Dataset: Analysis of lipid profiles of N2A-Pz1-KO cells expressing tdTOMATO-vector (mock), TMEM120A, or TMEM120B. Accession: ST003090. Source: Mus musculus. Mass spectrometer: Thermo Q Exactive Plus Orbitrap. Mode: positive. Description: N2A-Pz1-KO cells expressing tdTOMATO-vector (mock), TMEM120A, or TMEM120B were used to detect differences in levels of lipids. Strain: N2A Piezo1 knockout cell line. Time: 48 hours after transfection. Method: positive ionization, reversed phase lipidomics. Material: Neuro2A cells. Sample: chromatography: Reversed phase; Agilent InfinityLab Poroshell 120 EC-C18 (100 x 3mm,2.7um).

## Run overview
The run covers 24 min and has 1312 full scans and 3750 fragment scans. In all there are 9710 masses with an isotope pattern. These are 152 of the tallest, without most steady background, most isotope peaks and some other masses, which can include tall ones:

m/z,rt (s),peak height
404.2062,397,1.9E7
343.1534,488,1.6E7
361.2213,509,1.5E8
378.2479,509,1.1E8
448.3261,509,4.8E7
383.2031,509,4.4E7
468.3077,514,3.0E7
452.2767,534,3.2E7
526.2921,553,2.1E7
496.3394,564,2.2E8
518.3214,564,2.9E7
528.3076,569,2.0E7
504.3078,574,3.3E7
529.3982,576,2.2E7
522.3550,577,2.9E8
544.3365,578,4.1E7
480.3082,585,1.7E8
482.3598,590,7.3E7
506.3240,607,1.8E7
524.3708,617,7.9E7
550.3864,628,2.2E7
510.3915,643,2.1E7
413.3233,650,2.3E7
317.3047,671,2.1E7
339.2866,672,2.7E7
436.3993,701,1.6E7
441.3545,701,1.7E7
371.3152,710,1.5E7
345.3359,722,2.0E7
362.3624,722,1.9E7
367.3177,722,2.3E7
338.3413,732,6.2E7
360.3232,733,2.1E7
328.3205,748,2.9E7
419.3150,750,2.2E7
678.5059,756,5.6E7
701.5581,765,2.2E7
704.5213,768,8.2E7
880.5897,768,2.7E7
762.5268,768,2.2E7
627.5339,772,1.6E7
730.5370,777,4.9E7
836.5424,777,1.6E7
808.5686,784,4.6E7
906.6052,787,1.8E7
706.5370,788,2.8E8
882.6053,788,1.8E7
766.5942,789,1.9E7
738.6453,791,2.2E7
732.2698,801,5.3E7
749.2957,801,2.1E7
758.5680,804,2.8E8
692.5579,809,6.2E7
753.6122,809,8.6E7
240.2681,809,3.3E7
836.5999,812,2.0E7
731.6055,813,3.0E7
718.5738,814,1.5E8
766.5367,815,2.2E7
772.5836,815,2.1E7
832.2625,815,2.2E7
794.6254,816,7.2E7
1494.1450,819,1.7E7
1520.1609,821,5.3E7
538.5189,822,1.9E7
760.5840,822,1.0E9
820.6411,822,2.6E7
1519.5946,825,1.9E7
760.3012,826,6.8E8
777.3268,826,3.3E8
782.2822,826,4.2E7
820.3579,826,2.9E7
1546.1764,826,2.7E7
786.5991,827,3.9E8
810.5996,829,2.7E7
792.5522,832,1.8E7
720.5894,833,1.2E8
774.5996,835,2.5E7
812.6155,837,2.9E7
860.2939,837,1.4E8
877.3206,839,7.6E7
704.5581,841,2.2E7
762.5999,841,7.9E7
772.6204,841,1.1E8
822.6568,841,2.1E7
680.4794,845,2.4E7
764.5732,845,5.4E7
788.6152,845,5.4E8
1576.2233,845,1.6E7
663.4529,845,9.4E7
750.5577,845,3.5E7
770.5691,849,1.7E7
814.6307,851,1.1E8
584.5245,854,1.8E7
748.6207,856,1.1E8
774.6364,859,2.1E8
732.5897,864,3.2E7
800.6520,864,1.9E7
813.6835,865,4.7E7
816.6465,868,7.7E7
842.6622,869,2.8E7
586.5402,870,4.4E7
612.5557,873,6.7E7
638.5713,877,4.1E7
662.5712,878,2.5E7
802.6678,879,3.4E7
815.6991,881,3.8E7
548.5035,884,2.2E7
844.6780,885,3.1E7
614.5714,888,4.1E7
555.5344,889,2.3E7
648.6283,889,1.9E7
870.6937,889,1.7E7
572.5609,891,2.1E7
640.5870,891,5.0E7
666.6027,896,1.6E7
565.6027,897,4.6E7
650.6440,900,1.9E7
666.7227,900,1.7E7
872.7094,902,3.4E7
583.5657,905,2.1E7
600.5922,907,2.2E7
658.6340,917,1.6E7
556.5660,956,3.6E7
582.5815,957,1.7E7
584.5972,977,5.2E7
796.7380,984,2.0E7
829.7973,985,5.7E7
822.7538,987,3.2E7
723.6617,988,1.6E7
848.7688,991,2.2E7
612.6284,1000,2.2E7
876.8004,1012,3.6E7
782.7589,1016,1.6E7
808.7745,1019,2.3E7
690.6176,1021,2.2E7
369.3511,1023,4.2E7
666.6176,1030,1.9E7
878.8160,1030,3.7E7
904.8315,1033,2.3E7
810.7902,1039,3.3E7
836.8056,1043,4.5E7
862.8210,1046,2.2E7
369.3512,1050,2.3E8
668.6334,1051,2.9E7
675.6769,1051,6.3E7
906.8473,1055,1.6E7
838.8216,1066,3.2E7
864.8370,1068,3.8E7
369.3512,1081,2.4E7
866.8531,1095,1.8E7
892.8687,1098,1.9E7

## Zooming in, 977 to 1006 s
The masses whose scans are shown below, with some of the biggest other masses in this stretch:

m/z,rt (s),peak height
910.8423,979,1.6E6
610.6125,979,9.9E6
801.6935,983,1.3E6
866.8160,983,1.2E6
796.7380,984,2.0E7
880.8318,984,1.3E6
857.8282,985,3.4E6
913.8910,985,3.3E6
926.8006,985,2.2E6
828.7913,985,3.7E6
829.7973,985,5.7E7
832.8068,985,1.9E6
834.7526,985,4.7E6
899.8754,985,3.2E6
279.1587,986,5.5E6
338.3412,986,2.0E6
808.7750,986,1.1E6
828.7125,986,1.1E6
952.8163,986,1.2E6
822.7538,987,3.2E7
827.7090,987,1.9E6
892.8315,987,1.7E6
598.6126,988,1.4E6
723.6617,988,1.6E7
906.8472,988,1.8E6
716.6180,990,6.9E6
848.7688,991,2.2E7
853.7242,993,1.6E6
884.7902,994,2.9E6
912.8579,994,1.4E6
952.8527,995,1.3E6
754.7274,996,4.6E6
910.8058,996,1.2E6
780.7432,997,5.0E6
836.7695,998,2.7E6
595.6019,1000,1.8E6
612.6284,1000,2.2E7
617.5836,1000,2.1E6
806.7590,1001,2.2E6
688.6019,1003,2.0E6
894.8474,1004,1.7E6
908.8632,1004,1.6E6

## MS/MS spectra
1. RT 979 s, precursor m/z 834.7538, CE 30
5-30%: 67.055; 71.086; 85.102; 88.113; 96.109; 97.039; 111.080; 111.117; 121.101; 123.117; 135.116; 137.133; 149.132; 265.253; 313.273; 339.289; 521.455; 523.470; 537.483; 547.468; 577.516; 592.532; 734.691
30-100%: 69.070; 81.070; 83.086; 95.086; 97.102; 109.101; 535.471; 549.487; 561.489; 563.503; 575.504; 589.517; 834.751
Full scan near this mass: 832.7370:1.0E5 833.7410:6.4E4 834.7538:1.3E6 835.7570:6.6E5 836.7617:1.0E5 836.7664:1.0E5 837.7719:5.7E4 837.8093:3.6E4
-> Level 3: TG 49:2 | C52H96O6 | [M+NH4]+. Only the total of carbons and double bonds is known.
Assigned peaks:
  m/z 67.055 C5H7+
  m/z 69.070 C5H9+
  m/z 71.086 C5H11+
  m/z 81.070 C6H9+
  m/z 83.086 C6H11+
  m/z 85.102 C6H13+
  m/z 88.113 C5H14N+
  m/z 95.086 C7H11+
  m/z 97.102 C7H13+
  m/z 109.101 C8H13+
  m/z 111.080 C7H11O+
  m/z 111.117 C8H15+
  m/z 121.101 C9H13+
  m/z 123.117 C9H15+
  m/z 135.116 C10H15+
  m/z 137.133 C10H17+
  m/z 149.132 C11H17+
  m/z 265.253 C18H33O+
  m/z 561.489 C36H65O4+
  m/z 575.504 C37H67O4+
  m/z 592.532 C37H70NO4+
  m/z 834.751 C52H100NO6+ (precursor)

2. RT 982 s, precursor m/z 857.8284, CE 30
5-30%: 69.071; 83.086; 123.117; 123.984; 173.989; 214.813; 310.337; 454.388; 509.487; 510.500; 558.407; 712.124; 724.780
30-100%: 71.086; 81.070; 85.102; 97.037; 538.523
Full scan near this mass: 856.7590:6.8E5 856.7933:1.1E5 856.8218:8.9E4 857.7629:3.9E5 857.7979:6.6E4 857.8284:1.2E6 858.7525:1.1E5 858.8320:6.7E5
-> Fragments with one fitting formula: 123.117 C9H15+, 85.102 C6H13+, 83.086 C6H11+, 81.070 C6H9+, 71.086 C5H11+.

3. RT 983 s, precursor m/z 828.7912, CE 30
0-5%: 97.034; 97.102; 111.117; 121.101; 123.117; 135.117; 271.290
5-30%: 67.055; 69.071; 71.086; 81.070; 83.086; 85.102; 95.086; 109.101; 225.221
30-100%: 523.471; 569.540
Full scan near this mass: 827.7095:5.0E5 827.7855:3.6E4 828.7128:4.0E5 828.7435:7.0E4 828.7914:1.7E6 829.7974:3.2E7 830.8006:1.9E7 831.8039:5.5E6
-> Fragments with one fitting formula: 109.101 C8H13+, 95.086 C7H11+, 83.086 C6H11+, 81.070 C6H9+.

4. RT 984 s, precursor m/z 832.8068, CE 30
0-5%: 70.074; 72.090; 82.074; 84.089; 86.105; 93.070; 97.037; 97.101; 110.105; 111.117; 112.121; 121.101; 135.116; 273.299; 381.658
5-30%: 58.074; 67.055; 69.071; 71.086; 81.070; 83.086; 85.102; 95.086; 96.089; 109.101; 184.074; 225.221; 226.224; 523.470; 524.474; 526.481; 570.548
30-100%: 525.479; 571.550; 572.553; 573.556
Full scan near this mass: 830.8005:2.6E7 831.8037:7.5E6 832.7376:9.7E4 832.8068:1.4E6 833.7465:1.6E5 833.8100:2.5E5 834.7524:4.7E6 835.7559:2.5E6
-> Fragments with one fitting formula: 109.101 C8H13+, 95.086 C7H11+, 85.102 C6H13+, 83.086 C6H11+, 81.070 C6H9+, 69.071 C5H9+, 67.055 C5H7+.

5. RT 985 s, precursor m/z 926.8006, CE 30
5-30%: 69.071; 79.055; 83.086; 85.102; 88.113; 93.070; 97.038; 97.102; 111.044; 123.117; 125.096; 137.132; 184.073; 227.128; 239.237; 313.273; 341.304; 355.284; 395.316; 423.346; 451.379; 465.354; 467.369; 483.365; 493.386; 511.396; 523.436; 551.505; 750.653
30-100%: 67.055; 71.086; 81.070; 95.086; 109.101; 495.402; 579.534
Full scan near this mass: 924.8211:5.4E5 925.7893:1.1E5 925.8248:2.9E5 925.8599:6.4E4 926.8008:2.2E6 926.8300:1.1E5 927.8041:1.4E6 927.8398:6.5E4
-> Tentative composition C55H108NO9+.
Assigned peaks:
  m/z 67.055 C5H7+
  m/z 69.071 C5H9+
  m/z 71.086 C5H11+
  m/z 79.055 C6H7+
  m/z 81.070 C6H9+
  m/z 83.086 C6H11+
  m/z 85.102 C6H13+
  m/z 93.070 C7H9+
  m/z 95.086 C7H11+
  m/z 97.102 C7H13+
  m/z 109.101 C8H13+
  m/z 111.044 C6H7O2+
  m/z 123.117 C9H15+
  m/z 125.096 C8H13O+
  m/z 137.132 C10H17+
  m/z 227.128 C12H19O4+
  m/z 239.237 C16H31O+
  m/z 395.316 C24H43O4+
  m/z 451.379 C28H51O4+
  m/z 465.354 C35H45+
  m/z 467.369 C35H47+
  m/z 523.436 C32H59O5+
  m/z 551.505 C35H67O4+

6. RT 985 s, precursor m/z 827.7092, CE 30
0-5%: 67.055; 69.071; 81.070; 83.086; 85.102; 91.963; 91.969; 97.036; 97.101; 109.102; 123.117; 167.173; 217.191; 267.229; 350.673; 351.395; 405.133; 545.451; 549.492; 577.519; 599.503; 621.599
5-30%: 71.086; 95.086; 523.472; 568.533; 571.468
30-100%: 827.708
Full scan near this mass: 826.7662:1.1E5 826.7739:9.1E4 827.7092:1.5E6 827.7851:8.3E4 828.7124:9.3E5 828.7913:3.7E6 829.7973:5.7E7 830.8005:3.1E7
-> The ion is C51H96NaO6+.
Assigned peaks:
  m/z 67.055 C5H7+
  m/z 69.071 C5H9+
  m/z 71.086 C5H11+
  m/z 81.070 C6H9+
  m/z 83.086 C6H11+
  m/z 85.102 C6H13+
  m/z 95.086 C7H11+
  m/z 97.101 C7H13+
  m/z 109.102 C8H13+
  m/z 123.117 C9H15+
  m/z 599.503 C37H68NaO4+
  m/z 827.708 C51H96NaO6+ (precursor)

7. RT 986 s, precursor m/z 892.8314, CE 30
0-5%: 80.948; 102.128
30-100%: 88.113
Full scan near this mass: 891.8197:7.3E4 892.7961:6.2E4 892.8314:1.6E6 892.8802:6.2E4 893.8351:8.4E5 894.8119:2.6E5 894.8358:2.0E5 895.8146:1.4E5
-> Tentative composition C56H110NO6+.

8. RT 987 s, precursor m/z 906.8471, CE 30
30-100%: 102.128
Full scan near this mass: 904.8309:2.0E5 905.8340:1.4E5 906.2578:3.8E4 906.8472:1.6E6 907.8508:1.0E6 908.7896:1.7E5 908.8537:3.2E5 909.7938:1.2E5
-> Tentative composition C57H112NO6+.

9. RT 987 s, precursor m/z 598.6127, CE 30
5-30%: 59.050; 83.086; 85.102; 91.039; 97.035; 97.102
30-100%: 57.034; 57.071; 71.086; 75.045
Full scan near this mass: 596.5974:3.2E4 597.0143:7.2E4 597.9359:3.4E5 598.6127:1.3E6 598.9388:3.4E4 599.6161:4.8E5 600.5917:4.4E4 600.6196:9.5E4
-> Tentative composition C38H80NO3+.
Assigned peaks:
  m/z 57.034 C3H5O+
  m/z 57.071 C4H9+
  m/z 59.050 C3H7O+
  m/z 71.086 C5H11+
  m/z 75.045 C3H7O2+
  m/z 83.086 C6H11+
  m/z 85.102 C6H13+
  m/z 91.039 C3H7O3+
  m/z 97.102 C7H13+
Ranked candidates for C38H76O3 [M+NH4]+:
  2-Octadecoxyethyl octadecanoate, CCCCCCCCCCCCCCCCCCOCCOC(=O)CCCCCCCCCCCCCCCCC (0.09)
  2-hydroxyicosyl 16-methylheptadecanoate, CCCCCCCCCCCCCCCCCCC(O)COC(=O)CCCCCCCCCCCCCCC(C)C (0.04)
  other (0.87)

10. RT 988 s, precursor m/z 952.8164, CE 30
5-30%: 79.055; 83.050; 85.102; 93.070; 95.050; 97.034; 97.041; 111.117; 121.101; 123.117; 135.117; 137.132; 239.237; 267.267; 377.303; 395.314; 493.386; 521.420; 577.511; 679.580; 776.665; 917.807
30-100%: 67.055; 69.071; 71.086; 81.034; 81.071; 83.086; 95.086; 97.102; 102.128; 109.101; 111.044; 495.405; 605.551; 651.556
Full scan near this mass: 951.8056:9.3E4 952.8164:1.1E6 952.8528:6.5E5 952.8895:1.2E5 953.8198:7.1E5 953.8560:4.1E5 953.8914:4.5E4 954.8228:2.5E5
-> Fragments with one fitting formula: 135.117 C10H15+, 123.117 C9H15+, 121.101 C9H13+, 111.117 C8H15+, 111.044 C6H7O2+, 109.101 C8H13+, 102.128 C6H16N+, 97.102 C7H13+, 95.086 C7H11+, 95.050 C6H7O+, 93.070 C7H9+, 85.102 C6H13+, 83.050 C5H7O+, 81.071 C6H9+, 81.034 C5H5O+, 79.055 C6H7+.

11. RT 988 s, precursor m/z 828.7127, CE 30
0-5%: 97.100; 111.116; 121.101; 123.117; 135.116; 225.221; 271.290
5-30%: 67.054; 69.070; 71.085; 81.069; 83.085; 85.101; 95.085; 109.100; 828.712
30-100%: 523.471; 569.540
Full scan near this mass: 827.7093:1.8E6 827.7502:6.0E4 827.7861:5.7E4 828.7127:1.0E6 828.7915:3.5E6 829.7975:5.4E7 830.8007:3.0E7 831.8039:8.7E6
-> The ion is C51H96NaO6+. What was isolated is the M+1 isotope of that ion. The spectrum may be mixed.

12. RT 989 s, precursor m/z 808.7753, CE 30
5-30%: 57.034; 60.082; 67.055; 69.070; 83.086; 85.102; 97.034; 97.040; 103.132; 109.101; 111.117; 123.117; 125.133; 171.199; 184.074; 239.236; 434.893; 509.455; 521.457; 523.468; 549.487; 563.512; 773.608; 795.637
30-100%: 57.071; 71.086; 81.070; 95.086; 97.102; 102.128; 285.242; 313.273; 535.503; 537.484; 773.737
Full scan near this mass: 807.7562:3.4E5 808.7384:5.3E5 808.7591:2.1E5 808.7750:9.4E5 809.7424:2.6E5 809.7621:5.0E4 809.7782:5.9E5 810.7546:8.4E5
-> Tentative composition C51H102NO5+.

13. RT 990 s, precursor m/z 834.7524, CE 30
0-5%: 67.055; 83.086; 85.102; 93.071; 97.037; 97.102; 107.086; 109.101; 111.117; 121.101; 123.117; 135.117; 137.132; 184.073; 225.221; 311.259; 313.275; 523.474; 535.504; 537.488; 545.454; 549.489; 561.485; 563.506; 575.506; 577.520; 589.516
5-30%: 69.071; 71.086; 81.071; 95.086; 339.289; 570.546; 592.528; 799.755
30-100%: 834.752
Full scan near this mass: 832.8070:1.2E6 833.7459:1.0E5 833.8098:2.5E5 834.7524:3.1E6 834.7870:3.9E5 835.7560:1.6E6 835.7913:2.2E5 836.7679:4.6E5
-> The ion is C52H100NO6+.
Assigned peaks:
  m/z 67.055 C5H7+
  m/z 69.071 C5H9+
  m/z 71.086 C5H11+
  m/z 81.071 C6H9+
  m/z 83.086 C6H11+
  m/z 85.102 C6H13+
  m/z 93.071 C7H9+
  m/z 95.086 C7H11+
  m/z 97.102 C7H13+
  m/z 107.086 C8H11+
  m/z 109.101 C8H13+
  m/z 111.117 C8H15+
  m/z 121.101 C9H13+
  m/z 123.117 C9H15+
  m/z 135.117 C10H15+
  m/z 137.132 C10H17+
  m/z 225.221 C15H29O+
  m/z 311.259 C19H35O3+
  m/z 313.275 C19H37O3+
  m/z 523.474 C33H63O4+
  m/z 537.488 C34H65O4+
  m/z 549.489 C35H65O4+
  m/z 563.506 C36H67O4+
  m/z 570.546 C35H72NO4+
  m/z 575.506 C37H67O4+
  m/z 577.520 C37H69O4+
  m/z 834.752 C52H100NO6+ (precursor)

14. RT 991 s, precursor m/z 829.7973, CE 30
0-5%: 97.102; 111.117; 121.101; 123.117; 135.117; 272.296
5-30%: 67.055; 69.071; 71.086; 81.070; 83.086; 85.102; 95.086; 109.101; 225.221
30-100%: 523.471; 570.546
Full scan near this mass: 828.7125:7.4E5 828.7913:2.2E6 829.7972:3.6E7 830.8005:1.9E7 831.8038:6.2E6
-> Fragments with one fitting formula: 109.101 C8H13+, 95.086 C7H11+, 85.102 C6H13+, 83.086 C6H11+, 81.070 C6H9+.

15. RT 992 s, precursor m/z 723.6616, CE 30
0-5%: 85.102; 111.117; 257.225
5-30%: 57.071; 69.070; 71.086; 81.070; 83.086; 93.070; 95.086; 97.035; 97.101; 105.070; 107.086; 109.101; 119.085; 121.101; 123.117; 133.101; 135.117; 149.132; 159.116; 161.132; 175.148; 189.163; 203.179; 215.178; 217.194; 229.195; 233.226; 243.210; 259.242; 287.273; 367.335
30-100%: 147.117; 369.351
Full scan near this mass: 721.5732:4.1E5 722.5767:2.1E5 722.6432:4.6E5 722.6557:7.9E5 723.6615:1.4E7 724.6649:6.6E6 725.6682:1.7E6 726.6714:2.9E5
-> Tentative composition C49H87O3+.
Assigned peaks:
  m/z 57.071 C4H9+
  m/z 69.070 C5H9+
  m/z 71.086 C5H11+
  m/z 81.070 C6H9+
  m/z 83.086 C6H11+
  m/z 85.102 C6H13+
  m/z 93.070 C7H9+
  m/z 95.086 C7H11+
  m/z 97.101 C7H13+
  m/z 105.070 C8H9+
  m/z 107.086 C8H11+
  m/z 109.101 C8H13+
  m/z 111.117 C8H15+
  m/z 119.085 C9H11+
  m/z 121.101 C9H13+
  m/z 123.117 C9H15+
  m/z 133.101 C10H13+
  m/z 135.117 C10H15+
  m/z 147.117 C11H15+
  m/z 159.116 C12H15+
  m/z 161.132 C12H17+
  m/z 175.148 C13H19+
  m/z 189.163 C14H21+
  m/z 229.195 C17H25+
  m/z 233.226 C17H29+
  m/z 259.242 C19H31+

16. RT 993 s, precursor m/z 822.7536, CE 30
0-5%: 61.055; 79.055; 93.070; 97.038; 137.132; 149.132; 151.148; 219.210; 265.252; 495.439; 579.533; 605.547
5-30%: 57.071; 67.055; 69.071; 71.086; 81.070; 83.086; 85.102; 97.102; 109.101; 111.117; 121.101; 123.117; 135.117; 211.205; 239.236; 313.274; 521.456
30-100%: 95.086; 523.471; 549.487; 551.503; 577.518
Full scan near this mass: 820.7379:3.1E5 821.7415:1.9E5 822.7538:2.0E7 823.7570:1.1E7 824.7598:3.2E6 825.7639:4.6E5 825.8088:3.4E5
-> Level 3: TG 48:1 | C51H96O6 | [M+NH4]+. Sum composition; the individual chains are not resolved.
Assigned peaks:
  m/z 57.071 C4H9+
  m/z 67.055 C5H7+
  m/z 69.071 C5H9+
  m/z 71.086 C5H11+
  m/z 81.070 C6H9+
  m/z 83.086 C6H11+
  m/z 85.102 C6H13+
  m/z 95.086 C7H11+
  m/z 97.102 C7H13+
  m/z 109.101 C8H13+
  m/z 111.117 C8H15+
  m/z 121.101 C9H13+
  m/z 123.117 C9H15+
  m/z 135.117 C10H15+
  m/z 137.132 C10H17+
  m/z 313.274 C19H37O3+
  m/z 521.456 C33H61O4+
  m/z 551.503 C35H67O4+

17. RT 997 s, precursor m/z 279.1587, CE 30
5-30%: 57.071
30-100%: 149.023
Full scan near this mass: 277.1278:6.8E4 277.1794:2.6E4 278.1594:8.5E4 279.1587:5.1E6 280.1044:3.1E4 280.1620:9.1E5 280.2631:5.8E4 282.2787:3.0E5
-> Likely formula C16H22O4 ([M+H]+, ion C16H23O4+).
Assigned peaks:
  m/z 57.071 C4H9+
  m/z 149.023 C8H5O3+

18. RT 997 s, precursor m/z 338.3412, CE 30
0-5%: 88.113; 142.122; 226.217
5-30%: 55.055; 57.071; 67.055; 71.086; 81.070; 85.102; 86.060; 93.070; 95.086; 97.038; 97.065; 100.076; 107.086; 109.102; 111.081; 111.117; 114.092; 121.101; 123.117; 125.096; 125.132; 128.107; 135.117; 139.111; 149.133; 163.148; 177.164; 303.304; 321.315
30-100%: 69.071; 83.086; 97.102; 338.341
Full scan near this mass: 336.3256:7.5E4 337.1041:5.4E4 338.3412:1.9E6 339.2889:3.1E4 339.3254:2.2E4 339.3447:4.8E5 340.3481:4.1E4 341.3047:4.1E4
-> Likely formula C22H43NO ([M+H]+, ion C22H44NO+).
Assigned peaks:
  m/z 55.055 C4H7+
  m/z 57.071 C4H9+
  m/z 67.055 C5H7+
  m/z 69.071 C5H9+
  m/z 71.086 C5H11+
  m/z 81.070 C6H9+
  m/z 83.086 C6H11+
  m/z 85.102 C6H13+
  m/z 86.060 C4H8NO+
  m/z 88.113 C5H14N+
  m/z 93.070 C7H9+
  m/z 95.086 C7H11+
  m/z 97.065 C6H9O+
  m/z 97.102 C7H13+
  m/z 100.076 C5H10NO+
  m/z 107.086 C8H11+
  m/z 109.102 C8H13+
  m/z 111.081 C7H11O+
  m/z 111.117 C8H15+
  m/z 114.092 C6H12NO+
  m/z 121.101 C9H13+
  m/z 123.117 C9H15+
  m/z 125.096 C8H13O+
  m/z 125.132 C9H17+
  m/z 128.107 C7H14NO+
  m/z 135.117 C10H15+
  m/z 139.111 C9H15O+
  m/z 142.122 C8H16NO+
  m/z 149.133 C11H17+
  m/z 163.148 C12H19+
  m/z 177.164 C13H21+
  m/z 226.217 C14H28NO+
  m/z 303.304 C22H39+ loss of H2O + NH3
  m/z 321.315 C22H41O+ loss of NH3
  m/z 338.341 C22H44NO+ (precursor)

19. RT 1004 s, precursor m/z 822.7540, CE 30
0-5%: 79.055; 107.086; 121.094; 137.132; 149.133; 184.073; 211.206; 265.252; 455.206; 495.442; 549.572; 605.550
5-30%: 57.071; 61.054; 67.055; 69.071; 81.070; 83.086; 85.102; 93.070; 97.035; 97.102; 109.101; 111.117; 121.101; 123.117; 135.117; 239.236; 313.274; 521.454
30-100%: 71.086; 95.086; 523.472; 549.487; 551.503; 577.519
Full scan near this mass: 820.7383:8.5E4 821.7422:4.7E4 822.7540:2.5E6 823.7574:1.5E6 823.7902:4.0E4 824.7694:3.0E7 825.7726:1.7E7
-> Lipid: TG 48:1 (C51H96O6, [M+NH4]+). Sum composition; the individual chains are not resolved.
Assigned peaks:
  m/z 57.071 C4H9+
  m/z 67.055 C5H7+
  m/z 69.071 C5H9+
  m/z 71.086 C5H11+
  m/z 81.070 C6H9+
  m/z 83.086 C6H11+
  m/z 85.102 C6H13+
  m/z 93.070 C7H9+
  m/z 95.086 C7H11+
  m/z 97.102 C7H13+
  m/z 109.101 C8H13+
  m/z 111.117 C8H15+
  m/z 121.101 C9H13+
  m/z 123.117 C9H15+
  m/z 135.117 C10H15+
  m/z 137.132 C10H17+
  m/z 149.133 C11H17+
  m/z 211.206 C14H27O+
  m/z 265.252 C18H33O+
  m/z 313.274 C19H37O3+
  m/z 523.472 C33H63O4+
  m/z 551.503 C35H67O4+
  m/z 577.519 C37H69O4+

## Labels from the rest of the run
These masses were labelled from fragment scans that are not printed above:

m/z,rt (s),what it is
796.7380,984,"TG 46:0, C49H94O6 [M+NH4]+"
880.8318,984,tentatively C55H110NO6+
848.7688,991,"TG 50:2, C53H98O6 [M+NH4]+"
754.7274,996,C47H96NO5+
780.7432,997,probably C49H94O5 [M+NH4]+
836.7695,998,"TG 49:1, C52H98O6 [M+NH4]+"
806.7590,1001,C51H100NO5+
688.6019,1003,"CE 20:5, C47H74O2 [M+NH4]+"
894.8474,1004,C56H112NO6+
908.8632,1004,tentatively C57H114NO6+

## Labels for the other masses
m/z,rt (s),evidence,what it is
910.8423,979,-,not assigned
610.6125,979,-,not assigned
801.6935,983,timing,probably [M+Na]+ of the molecule that gives 796.7380 (TG 46:0)
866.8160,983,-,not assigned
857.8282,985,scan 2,not assigned
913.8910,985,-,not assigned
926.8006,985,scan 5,tentatively C55H108NO9+
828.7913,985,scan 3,not assigned
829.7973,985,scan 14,not assigned
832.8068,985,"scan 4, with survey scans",probably an isotope peak of 829.7973
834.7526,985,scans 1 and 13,"TG 49:2, C52H96O6 [M+NH4]+"
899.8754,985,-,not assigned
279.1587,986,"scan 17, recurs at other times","probably C16H22O4 [M+H]+ (perhaps background, or a peak's tail)"
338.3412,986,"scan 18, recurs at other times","probably C22H43NO [M+H]+ (perhaps background, or a peak's tail)"
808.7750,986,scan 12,tentatively C51H102NO5+
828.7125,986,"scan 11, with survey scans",probably an isotope peak of 827.7090
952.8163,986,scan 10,not assigned
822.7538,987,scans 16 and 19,"TG 48:1, C51H96O6 [M+NH4]+"
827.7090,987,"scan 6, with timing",probably [M+Na]+ of the molecule that gives 822.7538 (TG 48:1)
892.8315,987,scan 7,tentatively C56H110NO6+
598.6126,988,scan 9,tentatively C38H80NO3+
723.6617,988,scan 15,tentatively C49H87O3+
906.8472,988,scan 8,tentatively C57H112NO6+
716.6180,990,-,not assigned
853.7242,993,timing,probably [M+Na]+ of the molecule that gives 848.7688 (TG 50:2)
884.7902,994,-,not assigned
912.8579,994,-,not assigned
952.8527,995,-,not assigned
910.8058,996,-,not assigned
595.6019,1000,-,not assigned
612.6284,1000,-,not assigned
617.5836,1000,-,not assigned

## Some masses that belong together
- At 984 s, 2 masses probably come from one molecule, TG 46:0 (C49H94O6): 796.7380 [M+NH4]+ and 801.6935 [M+Na]+.
- At 987 s, 2 masses probably come from one molecule, TG 48:1 (C51H96O6): 822.7538 [M+NH4]+ and 827.7090 [M+Na]+.
- At 991 s, 2 masses probably come from one molecule, TG 50:2 (C53H98O6): 848.7688 [M+NH4]+ and 853.7242 [M+Na]+.